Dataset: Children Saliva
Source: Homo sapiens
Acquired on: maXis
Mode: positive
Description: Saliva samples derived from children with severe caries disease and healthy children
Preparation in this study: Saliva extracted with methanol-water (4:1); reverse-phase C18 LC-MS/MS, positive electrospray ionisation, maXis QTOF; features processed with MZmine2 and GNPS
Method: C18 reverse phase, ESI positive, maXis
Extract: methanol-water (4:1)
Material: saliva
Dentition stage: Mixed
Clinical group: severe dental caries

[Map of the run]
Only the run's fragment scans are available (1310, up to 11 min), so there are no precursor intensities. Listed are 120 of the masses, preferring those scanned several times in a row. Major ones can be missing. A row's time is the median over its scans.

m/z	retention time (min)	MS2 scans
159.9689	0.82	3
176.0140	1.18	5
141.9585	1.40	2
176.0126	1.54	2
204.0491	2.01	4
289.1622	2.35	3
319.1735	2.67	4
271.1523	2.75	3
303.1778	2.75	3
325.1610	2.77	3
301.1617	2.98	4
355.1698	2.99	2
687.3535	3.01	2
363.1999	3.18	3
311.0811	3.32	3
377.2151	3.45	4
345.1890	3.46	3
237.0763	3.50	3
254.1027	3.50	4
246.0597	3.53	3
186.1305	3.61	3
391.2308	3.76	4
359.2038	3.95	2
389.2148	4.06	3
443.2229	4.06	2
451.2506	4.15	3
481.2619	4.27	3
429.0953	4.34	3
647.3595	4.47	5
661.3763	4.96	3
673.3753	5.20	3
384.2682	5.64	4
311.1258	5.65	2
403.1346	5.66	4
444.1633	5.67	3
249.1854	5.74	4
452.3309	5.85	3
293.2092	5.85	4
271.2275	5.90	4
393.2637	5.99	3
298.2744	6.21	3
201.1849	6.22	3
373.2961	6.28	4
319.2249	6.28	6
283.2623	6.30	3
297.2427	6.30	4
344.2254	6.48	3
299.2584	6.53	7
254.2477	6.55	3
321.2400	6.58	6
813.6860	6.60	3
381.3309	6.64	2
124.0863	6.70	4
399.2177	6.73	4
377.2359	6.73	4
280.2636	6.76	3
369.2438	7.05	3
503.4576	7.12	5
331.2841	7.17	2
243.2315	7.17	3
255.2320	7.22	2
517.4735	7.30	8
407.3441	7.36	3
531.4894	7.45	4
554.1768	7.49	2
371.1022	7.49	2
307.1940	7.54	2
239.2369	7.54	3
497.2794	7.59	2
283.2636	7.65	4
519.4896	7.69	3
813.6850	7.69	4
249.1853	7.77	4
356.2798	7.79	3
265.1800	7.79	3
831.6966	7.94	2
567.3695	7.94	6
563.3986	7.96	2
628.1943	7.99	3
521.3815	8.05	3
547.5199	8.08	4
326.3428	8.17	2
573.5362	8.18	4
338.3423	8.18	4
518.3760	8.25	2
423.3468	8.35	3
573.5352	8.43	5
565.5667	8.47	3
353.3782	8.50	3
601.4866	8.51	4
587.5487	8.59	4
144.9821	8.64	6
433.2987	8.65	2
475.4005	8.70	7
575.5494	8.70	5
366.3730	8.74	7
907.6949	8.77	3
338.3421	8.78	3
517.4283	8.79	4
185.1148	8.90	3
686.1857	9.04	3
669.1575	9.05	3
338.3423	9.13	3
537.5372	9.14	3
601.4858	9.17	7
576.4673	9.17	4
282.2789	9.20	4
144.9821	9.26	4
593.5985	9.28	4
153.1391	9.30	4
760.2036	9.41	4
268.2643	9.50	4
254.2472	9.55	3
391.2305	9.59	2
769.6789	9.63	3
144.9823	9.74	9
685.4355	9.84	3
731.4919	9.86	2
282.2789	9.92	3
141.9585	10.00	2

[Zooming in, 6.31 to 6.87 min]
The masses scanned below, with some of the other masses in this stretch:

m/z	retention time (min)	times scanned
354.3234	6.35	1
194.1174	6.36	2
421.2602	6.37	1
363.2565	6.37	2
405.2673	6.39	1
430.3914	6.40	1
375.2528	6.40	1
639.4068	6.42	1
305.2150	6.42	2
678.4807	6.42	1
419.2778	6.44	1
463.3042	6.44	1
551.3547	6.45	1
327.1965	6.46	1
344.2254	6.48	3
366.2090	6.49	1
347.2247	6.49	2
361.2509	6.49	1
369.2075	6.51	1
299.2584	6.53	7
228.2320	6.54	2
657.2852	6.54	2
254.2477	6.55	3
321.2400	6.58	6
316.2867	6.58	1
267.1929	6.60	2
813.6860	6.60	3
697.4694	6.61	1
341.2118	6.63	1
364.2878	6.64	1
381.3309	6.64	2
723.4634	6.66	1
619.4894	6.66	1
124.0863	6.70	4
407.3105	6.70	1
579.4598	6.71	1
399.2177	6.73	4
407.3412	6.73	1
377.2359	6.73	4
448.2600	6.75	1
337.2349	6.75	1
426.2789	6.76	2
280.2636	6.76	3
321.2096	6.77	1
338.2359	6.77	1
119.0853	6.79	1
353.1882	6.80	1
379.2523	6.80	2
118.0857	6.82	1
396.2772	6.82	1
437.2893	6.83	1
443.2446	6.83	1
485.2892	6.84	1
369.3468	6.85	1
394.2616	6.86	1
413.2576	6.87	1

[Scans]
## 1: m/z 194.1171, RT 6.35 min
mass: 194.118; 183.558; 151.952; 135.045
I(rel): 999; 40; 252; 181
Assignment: The ion is C11H16NO2+. This scan alone may not settle the call.

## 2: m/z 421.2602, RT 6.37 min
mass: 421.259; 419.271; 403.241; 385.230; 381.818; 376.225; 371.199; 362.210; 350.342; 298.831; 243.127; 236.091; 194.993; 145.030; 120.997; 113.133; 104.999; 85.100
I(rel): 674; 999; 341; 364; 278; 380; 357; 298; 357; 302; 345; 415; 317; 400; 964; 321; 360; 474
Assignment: Low-mass fragments fit 113.133 C8H17+. Formula: undetermined. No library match.

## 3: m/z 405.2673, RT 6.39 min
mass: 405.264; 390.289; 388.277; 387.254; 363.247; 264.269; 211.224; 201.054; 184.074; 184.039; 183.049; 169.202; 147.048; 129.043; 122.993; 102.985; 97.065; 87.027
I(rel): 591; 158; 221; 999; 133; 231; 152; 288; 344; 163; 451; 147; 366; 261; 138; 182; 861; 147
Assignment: Mass differences fit H2O to 387.254. Formula: undetermined. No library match.

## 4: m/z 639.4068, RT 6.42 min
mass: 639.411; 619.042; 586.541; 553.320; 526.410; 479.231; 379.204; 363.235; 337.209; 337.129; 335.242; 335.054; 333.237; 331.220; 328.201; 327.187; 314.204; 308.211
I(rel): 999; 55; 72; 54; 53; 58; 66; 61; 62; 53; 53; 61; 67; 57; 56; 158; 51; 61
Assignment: Ion formula probably C33H60NaO10+. Another ion of the same compound would help confirm this.

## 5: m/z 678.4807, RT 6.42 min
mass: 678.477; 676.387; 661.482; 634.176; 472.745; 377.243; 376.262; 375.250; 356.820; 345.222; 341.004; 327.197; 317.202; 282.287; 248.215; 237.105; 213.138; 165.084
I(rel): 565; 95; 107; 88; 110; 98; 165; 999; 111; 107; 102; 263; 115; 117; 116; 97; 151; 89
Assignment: Ion formula probably C35H68NO11+. This scan alone may not settle the call.

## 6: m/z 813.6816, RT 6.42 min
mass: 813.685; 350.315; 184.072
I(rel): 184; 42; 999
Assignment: Fragments are those of a sphingomyelin. Mass fits SM 42:2;O2, C47H93N2O6P, as [M+H]+. Sum composition; the individual chains are not resolved.
Peak formulas, by exact mass:
  813.685 = C47H94N2O6P+ precursor
  184.072 = C5H15NO4P+

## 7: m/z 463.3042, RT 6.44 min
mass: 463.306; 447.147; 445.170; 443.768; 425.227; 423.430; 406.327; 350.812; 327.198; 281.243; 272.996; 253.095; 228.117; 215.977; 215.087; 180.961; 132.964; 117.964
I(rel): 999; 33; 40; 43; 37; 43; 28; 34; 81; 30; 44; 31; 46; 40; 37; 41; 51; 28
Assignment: Ion formula probably C27H43O6+. This scan alone may not settle the call.

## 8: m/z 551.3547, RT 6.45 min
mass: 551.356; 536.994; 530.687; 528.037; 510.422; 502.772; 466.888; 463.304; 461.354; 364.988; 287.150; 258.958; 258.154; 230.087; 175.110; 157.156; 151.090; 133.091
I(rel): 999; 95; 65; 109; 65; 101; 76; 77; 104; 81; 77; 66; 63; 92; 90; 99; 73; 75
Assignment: Ion formula probably C29H52NaO8+. Another ion of the same compound would help confirm this.

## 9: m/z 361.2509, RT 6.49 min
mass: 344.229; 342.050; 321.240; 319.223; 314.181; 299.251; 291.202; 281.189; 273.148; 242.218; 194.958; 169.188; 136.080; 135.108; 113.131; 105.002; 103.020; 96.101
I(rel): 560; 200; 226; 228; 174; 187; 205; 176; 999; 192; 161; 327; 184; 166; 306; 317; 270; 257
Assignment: Ion formula probably C21H33N2O3+. This scan alone may not settle the call.

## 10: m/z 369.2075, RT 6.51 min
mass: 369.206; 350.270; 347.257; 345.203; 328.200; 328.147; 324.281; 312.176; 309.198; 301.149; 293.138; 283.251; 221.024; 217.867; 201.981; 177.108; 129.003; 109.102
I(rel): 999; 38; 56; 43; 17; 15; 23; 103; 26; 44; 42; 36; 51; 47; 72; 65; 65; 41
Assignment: Ion formula probably C18H34NaO4S+. Another ion of the same compound would help confirm this.

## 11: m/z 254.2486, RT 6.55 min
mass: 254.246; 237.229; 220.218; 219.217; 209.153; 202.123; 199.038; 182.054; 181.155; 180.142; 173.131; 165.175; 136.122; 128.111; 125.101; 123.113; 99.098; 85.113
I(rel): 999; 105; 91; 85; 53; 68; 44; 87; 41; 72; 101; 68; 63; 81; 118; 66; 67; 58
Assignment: The ion is C16H32NO+. This scan alone may not settle the call.

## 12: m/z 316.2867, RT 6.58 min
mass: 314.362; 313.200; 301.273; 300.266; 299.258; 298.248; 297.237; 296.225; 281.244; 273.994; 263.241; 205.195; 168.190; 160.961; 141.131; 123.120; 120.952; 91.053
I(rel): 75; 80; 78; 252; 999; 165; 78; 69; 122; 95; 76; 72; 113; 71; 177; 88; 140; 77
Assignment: Ion formula probably C18H38NO3+. Confidence 0.69. Class: Fatty Acyls.
Chance of each structure for C18H34O3 [M+NH4]+:
  FA 18:1+1O, CCCCCCCCC1OC1CCCCCCCC(=O)O: 32%
  12-Oxooctadecanoic acid, CCCCCCC(=O)CCCCCCCCCCC(=O)O: 4%
  none of these: 64%
Peak formulas, by exact mass:
  299.258 = C18H35O3+ (loss of NH3)
  205.195 = C15H25+

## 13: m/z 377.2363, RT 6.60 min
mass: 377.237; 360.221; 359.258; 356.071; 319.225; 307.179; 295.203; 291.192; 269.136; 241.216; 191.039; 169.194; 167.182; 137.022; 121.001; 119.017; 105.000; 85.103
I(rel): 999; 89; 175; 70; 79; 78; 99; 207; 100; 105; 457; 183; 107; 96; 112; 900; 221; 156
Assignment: Ion formula probably C19H37O5S+. This scan alone may not settle the call.

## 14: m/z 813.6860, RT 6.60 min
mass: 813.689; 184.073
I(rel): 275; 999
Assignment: SM 42:2;O2, C47H93N2O6P, [M+H]+; sphingomyelin by its class-specific fragments. Only the total of carbons and double bonds is known.
Peak formulas, by exact mass:
  813.689 = C47H94N2O6P+ precursor
  184.073 = C5H15NO4P+

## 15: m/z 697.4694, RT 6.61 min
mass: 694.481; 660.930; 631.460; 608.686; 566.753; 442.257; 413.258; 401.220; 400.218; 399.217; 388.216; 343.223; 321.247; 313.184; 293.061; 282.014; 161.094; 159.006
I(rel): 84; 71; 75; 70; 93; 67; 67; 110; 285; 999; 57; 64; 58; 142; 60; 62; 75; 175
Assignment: Ion formula probably C42H65O8+. Confidence 0.57.
Peak formulas, by exact mass:
  631.460 = C38H63O7+ (loss of C4H2O)
  399.217 = C24H31O5+
  313.184 = C13H29O8+

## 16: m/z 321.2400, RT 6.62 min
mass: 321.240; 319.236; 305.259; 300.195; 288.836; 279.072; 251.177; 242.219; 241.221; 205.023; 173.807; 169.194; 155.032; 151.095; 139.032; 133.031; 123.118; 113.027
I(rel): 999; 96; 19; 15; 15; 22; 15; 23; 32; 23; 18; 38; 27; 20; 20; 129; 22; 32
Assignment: The ion is C18H34NaO3+. Another ion of the same compound would help confirm this.

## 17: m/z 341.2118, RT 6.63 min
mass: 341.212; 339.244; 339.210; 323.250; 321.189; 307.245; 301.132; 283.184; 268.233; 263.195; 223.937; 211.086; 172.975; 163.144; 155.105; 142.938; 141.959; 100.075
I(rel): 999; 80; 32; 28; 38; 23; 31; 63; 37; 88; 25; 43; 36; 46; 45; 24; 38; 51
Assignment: Ion formula probably C22H29O3+. This scan alone may not settle the call.

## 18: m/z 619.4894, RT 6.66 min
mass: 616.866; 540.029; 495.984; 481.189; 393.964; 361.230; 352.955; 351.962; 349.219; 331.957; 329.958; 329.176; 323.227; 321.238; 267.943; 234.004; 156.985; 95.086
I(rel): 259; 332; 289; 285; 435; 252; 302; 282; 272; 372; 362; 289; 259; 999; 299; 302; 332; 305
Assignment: Ion formula probably C36H68NaO6+. This scan alone may not settle the call. Some main peaks are unassigned, so the spectrum may be mixed.

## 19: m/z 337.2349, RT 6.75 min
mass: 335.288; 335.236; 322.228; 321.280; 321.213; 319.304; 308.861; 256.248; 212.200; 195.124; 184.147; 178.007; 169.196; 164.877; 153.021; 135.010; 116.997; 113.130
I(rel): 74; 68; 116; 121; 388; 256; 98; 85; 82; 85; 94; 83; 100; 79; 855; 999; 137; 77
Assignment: Ion formula probably C18H34NaO4+. This scan alone may not settle the call. Some main peaks are unassigned, so the spectrum may be mixed.

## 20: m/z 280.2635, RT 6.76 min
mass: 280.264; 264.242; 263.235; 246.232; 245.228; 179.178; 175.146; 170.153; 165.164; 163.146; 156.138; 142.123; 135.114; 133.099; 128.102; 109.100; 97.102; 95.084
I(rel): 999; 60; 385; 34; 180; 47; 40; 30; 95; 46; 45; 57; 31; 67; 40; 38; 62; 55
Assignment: The ion is C18H34NO+. This scan alone may not settle the call.

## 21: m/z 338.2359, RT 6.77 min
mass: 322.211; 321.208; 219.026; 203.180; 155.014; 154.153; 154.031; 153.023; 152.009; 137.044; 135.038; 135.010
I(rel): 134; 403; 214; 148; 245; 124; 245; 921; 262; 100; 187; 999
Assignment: Ion formula probably C16H36NO4S+. This scan alone may not settle the call. Confidence 0.79.
Peak formulas, by exact mass:
  321.208 = C16H33O4S+ (loss of NH3)
  203.180 = C15H23+
  153.023 = C4H9O4S+ (loss of C12H27N)
  135.010 = C4H7O3S+

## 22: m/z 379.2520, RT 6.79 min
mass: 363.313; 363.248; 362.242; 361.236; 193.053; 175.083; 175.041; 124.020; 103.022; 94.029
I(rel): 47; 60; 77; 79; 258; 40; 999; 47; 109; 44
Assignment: Candidate ion formulas, none certain: C19H39O5S+ 0.13. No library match.

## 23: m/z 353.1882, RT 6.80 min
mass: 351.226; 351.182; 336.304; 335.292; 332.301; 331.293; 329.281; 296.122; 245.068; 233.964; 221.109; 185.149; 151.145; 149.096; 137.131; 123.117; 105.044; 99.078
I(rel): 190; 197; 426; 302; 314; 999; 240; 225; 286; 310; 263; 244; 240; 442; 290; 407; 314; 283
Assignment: Ion formula probably C21H25N2O3+. This scan alone may not settle the call. Some main peaks are unassigned, so the spectrum may be mixed.

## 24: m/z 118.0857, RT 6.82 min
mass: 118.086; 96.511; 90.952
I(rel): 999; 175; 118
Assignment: Ion formula probably C5H12NO2+. This scan alone may not settle the call.

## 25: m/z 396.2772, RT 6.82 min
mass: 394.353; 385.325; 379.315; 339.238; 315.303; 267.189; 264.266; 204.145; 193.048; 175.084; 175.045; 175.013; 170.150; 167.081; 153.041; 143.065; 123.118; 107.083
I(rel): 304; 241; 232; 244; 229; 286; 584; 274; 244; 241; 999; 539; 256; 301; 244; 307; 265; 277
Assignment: Ion formula probably C22H38NO5+. This scan alone may not settle the call. Some main peaks are unassigned, so the spectrum may be mixed.

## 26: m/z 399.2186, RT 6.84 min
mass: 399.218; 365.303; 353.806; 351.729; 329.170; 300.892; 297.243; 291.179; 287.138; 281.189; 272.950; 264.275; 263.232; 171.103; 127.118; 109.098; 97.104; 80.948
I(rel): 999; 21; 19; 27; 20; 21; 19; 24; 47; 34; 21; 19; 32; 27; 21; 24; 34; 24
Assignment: Ion formula probably C19H36NaO5S+. Another ion of the same compound would help confirm this.

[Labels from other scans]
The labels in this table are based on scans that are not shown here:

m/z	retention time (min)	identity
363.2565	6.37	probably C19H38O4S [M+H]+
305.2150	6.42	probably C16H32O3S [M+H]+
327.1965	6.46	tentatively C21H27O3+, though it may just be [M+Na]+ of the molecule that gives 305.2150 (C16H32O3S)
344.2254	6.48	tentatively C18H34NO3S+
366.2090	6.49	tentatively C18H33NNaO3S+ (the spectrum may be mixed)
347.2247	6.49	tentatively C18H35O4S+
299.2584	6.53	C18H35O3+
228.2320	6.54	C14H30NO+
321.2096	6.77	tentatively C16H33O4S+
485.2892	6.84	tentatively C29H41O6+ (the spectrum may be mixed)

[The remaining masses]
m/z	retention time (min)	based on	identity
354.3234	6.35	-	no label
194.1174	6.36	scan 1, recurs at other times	probably C11H16NO2+ (perhaps background, or a peak's tail)
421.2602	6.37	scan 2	no label
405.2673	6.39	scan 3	no label
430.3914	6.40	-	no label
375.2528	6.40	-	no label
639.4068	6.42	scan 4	tentatively C33H60NaO10+
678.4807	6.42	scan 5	tentatively C35H68NO11+
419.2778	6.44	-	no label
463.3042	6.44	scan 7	tentatively C27H43O6+
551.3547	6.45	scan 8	tentatively C29H52NaO8+
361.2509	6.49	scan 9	tentatively C21H33N2O3+
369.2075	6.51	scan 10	tentatively C18H34NaO4S+
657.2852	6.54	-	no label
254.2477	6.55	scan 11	probably C16H32NO+
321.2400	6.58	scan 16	probably C18H34NaO3+
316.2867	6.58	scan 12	tentatively C18H38NO3+
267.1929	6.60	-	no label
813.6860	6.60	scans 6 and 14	SM 42:2;O2, C47H93N2O6P [M+H]+
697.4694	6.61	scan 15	tentatively C42H65O8+
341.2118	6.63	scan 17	tentatively C22H29O3+
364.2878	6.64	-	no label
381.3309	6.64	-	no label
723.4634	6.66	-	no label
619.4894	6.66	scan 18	tentatively C36H68NaO6+ (the spectrum may be mixed)
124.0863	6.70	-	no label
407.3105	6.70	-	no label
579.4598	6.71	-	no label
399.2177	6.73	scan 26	tentatively C19H36NaO5S+
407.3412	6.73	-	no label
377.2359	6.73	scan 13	tentatively C19H37O5S+
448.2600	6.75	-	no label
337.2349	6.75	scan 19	tentatively C18H34NaO4+ (the spectrum may be mixed)
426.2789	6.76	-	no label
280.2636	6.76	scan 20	probably C18H34NO+
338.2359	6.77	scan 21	tentatively C16H36NO4S+
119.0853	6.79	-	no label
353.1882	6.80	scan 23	tentatively C21H25N2O3+ (the spectrum may be mixed)
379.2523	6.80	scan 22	no label
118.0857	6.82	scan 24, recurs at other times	tentatively C5H12NO2+ (perhaps background, or a peak's tail)
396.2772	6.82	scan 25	tentatively C22H38NO5+ (the spectrum may be mixed)
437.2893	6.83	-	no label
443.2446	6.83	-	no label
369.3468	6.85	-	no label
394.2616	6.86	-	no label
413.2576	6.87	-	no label